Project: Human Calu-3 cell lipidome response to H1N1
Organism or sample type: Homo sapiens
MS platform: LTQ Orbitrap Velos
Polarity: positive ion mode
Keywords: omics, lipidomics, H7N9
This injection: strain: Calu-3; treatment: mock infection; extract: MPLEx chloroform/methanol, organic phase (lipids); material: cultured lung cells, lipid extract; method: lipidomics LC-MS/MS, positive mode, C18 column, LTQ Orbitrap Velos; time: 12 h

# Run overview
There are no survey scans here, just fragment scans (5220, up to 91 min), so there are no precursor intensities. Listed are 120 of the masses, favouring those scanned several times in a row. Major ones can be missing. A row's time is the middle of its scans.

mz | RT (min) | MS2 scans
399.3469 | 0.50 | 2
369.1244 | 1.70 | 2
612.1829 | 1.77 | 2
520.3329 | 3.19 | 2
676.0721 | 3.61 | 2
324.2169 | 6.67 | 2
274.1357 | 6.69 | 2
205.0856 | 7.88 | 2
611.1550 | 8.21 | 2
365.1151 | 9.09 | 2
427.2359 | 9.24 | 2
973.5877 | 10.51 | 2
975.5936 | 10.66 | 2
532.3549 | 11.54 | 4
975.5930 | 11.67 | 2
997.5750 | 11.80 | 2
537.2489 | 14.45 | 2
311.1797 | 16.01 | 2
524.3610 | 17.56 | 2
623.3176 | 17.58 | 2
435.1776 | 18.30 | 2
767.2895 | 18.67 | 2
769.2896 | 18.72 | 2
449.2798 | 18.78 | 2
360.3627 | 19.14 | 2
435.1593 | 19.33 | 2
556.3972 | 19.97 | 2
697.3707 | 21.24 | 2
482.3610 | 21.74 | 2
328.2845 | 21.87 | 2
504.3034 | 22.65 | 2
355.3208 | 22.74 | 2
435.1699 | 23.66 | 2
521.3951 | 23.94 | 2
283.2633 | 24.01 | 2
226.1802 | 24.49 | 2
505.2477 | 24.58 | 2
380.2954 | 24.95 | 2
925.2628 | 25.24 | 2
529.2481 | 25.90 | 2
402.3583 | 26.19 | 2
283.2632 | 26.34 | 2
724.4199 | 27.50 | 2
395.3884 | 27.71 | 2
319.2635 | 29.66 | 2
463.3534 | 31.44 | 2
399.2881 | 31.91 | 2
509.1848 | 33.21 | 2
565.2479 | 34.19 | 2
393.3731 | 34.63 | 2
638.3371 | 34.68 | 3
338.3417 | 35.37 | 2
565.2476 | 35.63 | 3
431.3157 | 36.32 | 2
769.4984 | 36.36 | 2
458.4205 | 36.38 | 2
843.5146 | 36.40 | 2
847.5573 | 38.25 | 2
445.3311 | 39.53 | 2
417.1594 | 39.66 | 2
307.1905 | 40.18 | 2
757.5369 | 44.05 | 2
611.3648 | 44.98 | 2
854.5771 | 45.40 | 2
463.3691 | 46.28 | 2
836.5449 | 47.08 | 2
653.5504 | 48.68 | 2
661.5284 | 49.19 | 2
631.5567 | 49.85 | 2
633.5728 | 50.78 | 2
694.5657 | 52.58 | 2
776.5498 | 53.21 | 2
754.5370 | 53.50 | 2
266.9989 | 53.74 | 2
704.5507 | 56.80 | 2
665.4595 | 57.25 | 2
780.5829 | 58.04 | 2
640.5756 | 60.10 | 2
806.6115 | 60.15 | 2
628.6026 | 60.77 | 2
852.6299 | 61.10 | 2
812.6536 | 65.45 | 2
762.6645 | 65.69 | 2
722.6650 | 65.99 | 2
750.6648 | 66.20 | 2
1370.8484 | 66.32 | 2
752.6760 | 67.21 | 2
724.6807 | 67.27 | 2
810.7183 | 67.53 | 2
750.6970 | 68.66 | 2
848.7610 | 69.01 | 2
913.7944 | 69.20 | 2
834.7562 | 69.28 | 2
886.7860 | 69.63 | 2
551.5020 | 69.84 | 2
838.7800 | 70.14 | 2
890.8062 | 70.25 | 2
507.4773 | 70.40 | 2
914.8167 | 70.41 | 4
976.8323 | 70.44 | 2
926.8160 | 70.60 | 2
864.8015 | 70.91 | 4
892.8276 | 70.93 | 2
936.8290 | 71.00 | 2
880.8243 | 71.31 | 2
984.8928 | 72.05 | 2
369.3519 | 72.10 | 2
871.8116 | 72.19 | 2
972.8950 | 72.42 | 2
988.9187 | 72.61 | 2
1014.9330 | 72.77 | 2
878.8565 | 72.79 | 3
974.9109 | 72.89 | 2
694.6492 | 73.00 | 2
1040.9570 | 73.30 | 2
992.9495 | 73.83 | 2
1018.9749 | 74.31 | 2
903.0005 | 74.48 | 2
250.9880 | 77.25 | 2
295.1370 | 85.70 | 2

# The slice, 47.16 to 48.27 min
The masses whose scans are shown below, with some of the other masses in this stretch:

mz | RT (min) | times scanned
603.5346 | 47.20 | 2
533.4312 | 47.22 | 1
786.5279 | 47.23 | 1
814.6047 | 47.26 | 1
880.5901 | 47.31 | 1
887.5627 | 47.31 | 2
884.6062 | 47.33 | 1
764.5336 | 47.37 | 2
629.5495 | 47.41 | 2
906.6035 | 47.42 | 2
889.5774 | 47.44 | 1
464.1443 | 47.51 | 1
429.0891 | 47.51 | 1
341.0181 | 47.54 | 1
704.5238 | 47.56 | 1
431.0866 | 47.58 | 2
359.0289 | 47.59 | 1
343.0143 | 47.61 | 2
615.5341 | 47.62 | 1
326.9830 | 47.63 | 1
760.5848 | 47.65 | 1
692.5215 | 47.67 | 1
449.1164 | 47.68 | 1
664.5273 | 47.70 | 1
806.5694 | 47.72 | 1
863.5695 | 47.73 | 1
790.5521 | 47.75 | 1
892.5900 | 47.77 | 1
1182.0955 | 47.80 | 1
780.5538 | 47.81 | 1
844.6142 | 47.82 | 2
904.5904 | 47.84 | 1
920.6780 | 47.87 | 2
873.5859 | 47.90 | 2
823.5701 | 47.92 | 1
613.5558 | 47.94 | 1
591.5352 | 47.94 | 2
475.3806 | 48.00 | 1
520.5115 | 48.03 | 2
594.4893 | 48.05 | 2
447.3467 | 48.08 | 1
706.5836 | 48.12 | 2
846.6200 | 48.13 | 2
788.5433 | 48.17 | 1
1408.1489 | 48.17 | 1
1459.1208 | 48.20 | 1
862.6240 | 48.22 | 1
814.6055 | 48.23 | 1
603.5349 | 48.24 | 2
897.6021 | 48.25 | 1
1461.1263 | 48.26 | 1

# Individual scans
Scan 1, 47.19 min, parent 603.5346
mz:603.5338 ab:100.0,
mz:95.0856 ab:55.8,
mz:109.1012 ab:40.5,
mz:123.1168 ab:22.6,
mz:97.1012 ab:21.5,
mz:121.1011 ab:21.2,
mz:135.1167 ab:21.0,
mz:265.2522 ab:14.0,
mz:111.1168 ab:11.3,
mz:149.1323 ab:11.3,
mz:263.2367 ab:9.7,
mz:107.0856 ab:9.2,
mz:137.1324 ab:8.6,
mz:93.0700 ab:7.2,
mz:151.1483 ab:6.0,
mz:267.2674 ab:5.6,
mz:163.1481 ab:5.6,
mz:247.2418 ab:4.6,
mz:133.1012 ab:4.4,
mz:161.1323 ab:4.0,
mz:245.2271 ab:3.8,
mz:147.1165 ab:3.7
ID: Ion C39H71O4+, likely [M+H-H2O]+ of C39H72O5; structure open. Class: Glycerolipids.
Peak formulas, by exact mass: m/z 603.5338 C39H71O4+ precursor; m/z 267.2674 C18H35O+; m/z 265.2522 C18H33O+; m/z 263.2367 C18H31O+; m/z 247.2418 C18H31+; m/z 245.2271 C18H29+; m/z 163.1481 C12H19+; m/z 161.1323 C12H17+; m/z 151.1483 C11H19+; m/z 149.1323 C11H17+; m/z 147.1165 C11H15+; m/z 137.1324 C10H17+; m/z 135.1167 C10H15+; m/z 133.1012 C10H13+; m/z 123.1168 C9H15+; m/z 121.1011 C9H13+; m/z 111.1168 C8H15+; m/z 109.1012 C8H13+; m/z 107.0856 C8H11+; m/z 97.1012 C7H13+; m/z 95.0856 C7H11+; m/z 93.0700 C7H9+

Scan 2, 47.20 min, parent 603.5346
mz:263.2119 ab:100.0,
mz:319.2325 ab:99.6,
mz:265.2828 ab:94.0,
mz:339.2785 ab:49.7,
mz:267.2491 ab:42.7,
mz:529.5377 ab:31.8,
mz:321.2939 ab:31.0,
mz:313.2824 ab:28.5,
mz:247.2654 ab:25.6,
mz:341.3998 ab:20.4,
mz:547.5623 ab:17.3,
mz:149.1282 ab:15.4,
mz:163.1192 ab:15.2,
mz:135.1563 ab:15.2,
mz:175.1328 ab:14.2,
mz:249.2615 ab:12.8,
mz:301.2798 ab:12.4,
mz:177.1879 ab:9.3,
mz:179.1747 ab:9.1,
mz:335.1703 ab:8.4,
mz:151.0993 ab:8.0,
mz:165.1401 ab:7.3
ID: Tentative composition C39H71O4+.

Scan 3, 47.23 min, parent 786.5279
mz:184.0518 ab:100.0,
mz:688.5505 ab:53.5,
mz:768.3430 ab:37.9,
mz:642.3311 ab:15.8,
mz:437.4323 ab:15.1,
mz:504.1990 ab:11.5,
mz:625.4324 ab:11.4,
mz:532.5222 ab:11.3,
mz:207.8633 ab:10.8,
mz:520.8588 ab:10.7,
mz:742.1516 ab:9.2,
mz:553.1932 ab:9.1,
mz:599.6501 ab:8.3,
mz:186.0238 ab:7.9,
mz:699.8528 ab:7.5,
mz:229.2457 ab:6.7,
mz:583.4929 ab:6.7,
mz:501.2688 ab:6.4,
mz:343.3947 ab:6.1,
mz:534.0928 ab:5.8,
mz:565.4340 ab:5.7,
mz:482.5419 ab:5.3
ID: Tentative composition C42H77NO10P+.
Peak formulas, by exact mass: m/z 688.5505 C42H74NO6+ (H3PO4 lost); m/z 583.4929 C35H67O6+; m/z 504.1990 C22H35NO10P+

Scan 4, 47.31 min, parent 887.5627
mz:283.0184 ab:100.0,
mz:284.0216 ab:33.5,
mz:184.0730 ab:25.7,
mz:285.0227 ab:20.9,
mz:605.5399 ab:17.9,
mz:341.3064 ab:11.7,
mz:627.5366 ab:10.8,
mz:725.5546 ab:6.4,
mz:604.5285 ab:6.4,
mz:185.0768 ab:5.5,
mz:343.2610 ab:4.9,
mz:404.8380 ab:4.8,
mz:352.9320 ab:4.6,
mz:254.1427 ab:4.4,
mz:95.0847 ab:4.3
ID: Tentative composition C47H84O13P+. This scan alone may not settle the call.

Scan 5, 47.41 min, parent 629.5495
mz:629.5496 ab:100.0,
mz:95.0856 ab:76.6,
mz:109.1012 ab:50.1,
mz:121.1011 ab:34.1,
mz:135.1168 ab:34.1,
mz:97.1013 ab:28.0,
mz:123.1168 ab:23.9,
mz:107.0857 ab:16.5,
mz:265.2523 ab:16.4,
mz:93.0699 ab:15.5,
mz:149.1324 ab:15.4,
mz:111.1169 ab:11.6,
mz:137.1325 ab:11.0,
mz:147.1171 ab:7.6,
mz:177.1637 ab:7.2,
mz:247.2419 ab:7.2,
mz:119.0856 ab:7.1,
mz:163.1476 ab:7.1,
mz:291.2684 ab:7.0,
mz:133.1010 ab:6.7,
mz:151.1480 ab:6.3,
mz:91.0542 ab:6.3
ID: Tentative composition C41H73O4+.
Peak formulas, by exact mass: m/z 629.5496 C41H73O4+ precursor; m/z 291.2684 C20H35O+; m/z 265.2523 C18H33O+; m/z 247.2419 C18H31+; m/z 177.1637 C13H21+; m/z 163.1476 C12H19+; m/z 151.1480 C11H19+; m/z 149.1324 C11H17+; m/z 147.1171 C11H15+; m/z 137.1325 C10H17+; m/z 135.1168 C10H15+; m/z 133.1010 C10H13+; m/z 123.1168 C9H15+; m/z 121.1011 C9H13+; m/z 119.0856 C9H11+; m/z 111.1169 C8H15+; m/z 109.1012 C8H13+; m/z 107.0857 C8H11+; m/z 97.1013 C7H13+; m/z 95.0856 C7H11+; m/z 93.0699 C7H9+; m/z 91.0542 C7H7+

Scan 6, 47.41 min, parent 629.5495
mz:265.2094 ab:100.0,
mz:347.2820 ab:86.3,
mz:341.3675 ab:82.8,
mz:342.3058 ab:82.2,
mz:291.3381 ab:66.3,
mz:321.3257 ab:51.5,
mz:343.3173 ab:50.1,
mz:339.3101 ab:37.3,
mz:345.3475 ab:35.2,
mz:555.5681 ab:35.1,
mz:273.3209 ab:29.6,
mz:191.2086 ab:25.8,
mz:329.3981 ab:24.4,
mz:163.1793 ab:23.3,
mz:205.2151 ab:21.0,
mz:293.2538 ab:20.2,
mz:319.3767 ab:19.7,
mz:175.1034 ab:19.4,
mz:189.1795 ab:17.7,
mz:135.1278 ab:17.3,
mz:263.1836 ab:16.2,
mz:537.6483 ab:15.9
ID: The ion is C41H73O4+. This scan alone may not settle the call.

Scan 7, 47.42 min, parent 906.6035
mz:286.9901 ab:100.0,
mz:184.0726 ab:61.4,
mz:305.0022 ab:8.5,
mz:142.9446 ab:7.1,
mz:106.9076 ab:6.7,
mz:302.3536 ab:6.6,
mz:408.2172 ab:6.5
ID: Level 3: PC 46:12 | C54H84NO8P | [M+H]+.
Peak formulas, by exact mass: m/z 408.2172 C25H30NO4+; m/z 184.0726 C5H15NO4P+

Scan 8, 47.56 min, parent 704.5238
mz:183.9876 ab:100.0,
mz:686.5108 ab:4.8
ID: Tentative composition C38H75NO8P+. This scan alone may not settle the call.

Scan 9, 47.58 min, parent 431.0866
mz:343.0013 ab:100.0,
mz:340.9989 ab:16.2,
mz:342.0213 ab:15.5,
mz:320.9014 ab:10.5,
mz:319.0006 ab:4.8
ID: Likely inorganic or metal-containing ion. This scan alone may not settle the call.

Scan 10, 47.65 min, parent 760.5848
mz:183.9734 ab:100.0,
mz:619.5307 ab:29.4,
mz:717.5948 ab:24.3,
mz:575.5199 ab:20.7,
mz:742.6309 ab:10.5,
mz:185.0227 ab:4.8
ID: The ion is C42H83NO8P+. Much of the strong signal is not assigned to this ion.

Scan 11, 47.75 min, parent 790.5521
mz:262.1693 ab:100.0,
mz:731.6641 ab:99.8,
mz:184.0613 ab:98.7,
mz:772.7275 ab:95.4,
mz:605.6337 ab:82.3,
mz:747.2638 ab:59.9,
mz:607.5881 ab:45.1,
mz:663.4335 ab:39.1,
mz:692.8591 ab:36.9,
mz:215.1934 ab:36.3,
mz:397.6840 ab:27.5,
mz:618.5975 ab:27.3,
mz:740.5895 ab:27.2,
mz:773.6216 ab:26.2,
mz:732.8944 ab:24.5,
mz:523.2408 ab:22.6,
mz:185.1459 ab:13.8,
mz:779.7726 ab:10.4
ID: Tentative composition C42H79NO10P+. What was isolated is the M+2 isotope of that ion.

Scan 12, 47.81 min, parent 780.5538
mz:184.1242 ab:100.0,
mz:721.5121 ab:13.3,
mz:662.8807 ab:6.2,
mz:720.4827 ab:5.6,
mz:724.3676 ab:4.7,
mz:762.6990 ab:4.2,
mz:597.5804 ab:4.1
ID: Tentative composition C44H79NO8P+.

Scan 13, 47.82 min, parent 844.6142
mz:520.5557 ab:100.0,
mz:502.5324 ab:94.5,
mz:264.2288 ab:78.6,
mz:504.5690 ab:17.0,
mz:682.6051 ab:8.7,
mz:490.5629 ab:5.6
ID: Likely the lipid Hex2Cer 34:1;O2 (C46H87NO13, [M+H-H2O]+). This scan alone may not settle the call.
Peak formulas, by exact mass: m/z 502.5324 C35H68N+

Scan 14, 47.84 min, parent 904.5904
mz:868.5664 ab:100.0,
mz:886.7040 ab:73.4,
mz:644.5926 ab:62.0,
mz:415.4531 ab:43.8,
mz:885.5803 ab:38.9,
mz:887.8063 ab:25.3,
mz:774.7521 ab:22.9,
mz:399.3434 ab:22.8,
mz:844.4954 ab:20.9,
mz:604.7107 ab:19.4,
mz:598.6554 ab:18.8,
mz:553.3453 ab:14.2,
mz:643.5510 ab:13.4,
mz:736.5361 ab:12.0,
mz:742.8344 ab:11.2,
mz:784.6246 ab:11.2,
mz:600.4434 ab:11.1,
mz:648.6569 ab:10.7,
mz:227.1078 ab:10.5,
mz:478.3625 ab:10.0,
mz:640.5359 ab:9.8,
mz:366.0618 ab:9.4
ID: Tentative composition C47H87NO13P+.

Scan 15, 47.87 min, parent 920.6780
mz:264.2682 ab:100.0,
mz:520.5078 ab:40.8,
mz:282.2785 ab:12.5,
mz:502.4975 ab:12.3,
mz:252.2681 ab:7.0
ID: Ion C48H94N3O13+, likely [M+NH4]+ of C48H90N2O13; structure open.
Ranked candidates for C48H90N2O13 [M+NH4]+: CCCCCCCCCCCCCC=CC(O)C(COC1OC(CO)C(OC2OC(CO)C(O)C(O)C2NC(C)=O)C(O)C1O)NC(=O)CCCCCCCCCCCCCCC (in silico), p=9%; CCCCCCCCCCCCCC=CC(O)C(COC1OC(CO)C(OC2OC(CO)C(O)C(O)C2O)C(O)C1NC(C)=O)NC(=O)CCCCCCCCCCCCCCC, p=3%; none of these, p=88%
Peak formulas, by exact mass: m/z 520.5078 C34H66NO2+; m/z 502.4975 C34H64NO+; m/z 282.2785 C18H36NO+; m/z 264.2682 C18H34N+; m/z 252.2681 C17H34N+

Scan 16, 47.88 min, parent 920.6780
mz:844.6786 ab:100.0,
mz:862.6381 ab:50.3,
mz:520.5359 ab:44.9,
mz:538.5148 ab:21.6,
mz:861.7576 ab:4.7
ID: Tentative composition C48H94N3O13+. This scan alone may not settle the call.

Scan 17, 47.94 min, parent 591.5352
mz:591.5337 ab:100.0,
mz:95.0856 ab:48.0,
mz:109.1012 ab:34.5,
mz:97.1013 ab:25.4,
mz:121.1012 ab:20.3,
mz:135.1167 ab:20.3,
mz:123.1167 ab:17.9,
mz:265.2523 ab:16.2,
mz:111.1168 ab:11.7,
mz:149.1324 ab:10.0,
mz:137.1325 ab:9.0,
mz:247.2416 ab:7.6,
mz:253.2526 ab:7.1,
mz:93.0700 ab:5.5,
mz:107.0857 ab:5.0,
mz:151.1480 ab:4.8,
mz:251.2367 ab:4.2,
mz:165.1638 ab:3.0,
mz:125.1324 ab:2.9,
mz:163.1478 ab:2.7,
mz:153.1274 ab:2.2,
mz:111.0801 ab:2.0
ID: Ion C38H71O4+, likely [M+H-H2O]+ of C38H72O5; structure open. Class: Glycerolipids.
Peak formulas, by exact mass: m/z 591.5337 C38H71O4+ precursor; m/z 265.2523 C18H33O+; m/z 253.2526 C17H33O+; m/z 251.2367 C17H31O+; m/z 247.2416 C18H31+; m/z 165.1638 C12H21+; m/z 163.1478 C12H19+; m/z 153.1274 C10H17O+; m/z 151.1480 C11H19+; m/z 149.1324 C11H17+; m/z 137.1325 C10H17+; m/z 135.1167 C10H15+; m/z 125.1324 C9H17+; m/z 123.1167 C9H15+; m/z 121.1012 C9H13+; m/z 111.1168 C8H15+; m/z 111.0801 C7H11O+; m/z 109.1012 C8H13+; m/z 107.0857 C8H11+; m/z 97.1013 C7H13+; m/z 95.0856 C7H11+; m/z 93.0700 C7H9+

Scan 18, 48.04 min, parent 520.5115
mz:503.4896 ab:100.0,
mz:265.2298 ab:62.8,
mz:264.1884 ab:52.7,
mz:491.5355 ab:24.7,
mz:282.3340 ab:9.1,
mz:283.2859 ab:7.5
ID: Tentative composition C34H66NO2+. This scan alone may not settle the call.

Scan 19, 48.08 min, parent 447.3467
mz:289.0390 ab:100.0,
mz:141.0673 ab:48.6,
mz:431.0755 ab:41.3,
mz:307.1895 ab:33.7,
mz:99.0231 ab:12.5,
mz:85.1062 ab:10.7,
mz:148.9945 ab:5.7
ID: Ion C28H47O4+, likely [M+H]+ of C28H46O4; structure open. Much of the strong signal is not assigned to this ion.

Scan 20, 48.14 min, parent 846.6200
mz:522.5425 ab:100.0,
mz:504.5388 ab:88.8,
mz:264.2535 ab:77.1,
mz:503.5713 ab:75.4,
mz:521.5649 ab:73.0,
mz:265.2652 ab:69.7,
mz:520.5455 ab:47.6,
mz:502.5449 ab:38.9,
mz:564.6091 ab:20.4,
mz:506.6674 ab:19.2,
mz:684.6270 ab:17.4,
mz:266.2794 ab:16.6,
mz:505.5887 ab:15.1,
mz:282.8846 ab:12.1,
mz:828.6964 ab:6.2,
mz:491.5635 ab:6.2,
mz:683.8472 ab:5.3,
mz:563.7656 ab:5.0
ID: Tentative composition C46H86NO12+. What was isolated is the M+2 isotope of that ion.

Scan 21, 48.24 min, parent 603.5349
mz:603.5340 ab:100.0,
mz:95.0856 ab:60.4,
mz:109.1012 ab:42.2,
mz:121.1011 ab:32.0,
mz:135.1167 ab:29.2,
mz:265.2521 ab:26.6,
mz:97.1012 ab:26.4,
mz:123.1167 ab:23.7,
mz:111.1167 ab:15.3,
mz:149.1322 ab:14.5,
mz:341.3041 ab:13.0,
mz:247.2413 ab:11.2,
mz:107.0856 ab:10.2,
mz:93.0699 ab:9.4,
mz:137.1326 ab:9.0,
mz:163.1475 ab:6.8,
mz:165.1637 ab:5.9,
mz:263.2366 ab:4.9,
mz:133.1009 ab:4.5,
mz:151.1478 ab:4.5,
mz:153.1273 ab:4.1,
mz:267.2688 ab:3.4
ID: Ion C39H71O4+, likely [M+H-H2O]+ of C39H72O5; structure open. Class: Glycerolipids.
Peak formulas, by exact mass: m/z 603.5340 C39H71O4+ precursor; m/z 341.3041 C21H41O3+; m/z 267.2688 C18H35O+; m/z 265.2521 C18H33O+; m/z 263.2366 C18H31O+; m/z 247.2413 C18H31+; m/z 165.1637 C12H21+; m/z 163.1475 C12H19+; m/z 153.1273 C10H17O+; m/z 151.1478 C11H19+; m/z 149.1322 C11H17+; m/z 137.1326 C10H17+; m/z 135.1167 C10H15+; m/z 133.1009 C10H13+; m/z 123.1167 C9H15+; m/z 121.1011 C9H13+; m/z 111.1167 C8H15+; m/z 109.1012 C8H13+; m/z 107.0856 C8H11+; m/z 97.1012 C7H13+; m/z 95.0856 C7H11+; m/z 93.0699 C7H9+

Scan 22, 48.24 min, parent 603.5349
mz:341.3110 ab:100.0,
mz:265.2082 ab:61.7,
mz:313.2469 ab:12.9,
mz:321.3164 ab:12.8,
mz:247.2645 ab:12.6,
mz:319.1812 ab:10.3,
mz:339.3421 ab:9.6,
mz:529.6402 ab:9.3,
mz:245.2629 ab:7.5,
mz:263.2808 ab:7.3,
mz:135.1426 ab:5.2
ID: Tentative composition C39H71O4+.

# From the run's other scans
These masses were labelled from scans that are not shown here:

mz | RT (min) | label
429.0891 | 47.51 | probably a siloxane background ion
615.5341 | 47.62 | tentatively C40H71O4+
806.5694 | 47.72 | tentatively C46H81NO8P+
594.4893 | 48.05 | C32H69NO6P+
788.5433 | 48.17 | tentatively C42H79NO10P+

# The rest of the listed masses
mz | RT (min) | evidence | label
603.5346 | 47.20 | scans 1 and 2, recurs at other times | probably C39H72O5 [M+H-H2O]+ (perhaps background, or a peak's tail)
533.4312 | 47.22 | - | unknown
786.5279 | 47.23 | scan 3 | tentatively C42H77NO10P+
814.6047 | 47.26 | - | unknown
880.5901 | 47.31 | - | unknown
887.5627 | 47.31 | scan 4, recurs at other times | tentatively C47H84O13P+ (perhaps background, or a peak's tail)
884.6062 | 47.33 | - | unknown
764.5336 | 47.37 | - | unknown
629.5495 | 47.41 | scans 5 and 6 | tentatively C41H73O4+
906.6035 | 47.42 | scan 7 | PC 46:12, C54H84NO8P [M+H]+
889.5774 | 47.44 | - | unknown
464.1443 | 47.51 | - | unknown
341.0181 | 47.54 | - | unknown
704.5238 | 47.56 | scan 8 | tentatively C38H75NO8P+
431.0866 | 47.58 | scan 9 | probably an inorganic or metal-containing ion
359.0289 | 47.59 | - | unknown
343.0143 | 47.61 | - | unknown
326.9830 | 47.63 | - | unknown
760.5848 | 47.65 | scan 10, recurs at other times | probably C42H83NO8P+ (the spectrum may be mixed) (perhaps background, or a peak's tail)
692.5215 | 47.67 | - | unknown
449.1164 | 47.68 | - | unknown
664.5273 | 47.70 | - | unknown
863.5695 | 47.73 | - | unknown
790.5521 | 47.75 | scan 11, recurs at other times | perhaps an isotope peak of C42H79NO10P+ (perhaps background, or a peak's tail)
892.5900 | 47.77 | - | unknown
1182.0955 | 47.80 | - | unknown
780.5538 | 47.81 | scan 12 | tentatively C44H79NO8P+
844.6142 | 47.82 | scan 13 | likely Hex2Cer 34:1;O2, C46H87NO13 [M+H-H2O]+
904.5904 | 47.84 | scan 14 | tentatively C47H87NO13P+
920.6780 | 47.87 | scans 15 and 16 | probably C48H90N2O13 [M+NH4]+
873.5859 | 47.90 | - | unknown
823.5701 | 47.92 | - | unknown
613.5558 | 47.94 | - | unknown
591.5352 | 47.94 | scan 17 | probably C38H72O5 [M+H-H2O]+
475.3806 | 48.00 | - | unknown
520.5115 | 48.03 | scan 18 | tentatively C34H66NO2+
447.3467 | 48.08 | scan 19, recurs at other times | probably C28H46O4 [M+H]+ (the spectrum may be mixed) (perhaps background, or a peak's tail)
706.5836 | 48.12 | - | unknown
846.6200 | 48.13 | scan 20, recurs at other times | perhaps an isotope peak of C46H86NO12+ (perhaps background, or a peak's tail)
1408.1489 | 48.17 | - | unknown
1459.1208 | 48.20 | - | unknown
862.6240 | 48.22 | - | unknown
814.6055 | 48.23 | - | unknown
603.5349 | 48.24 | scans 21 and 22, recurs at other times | probably C39H72O5 [M+H-H2O]+ (perhaps background, or a peak's tail)
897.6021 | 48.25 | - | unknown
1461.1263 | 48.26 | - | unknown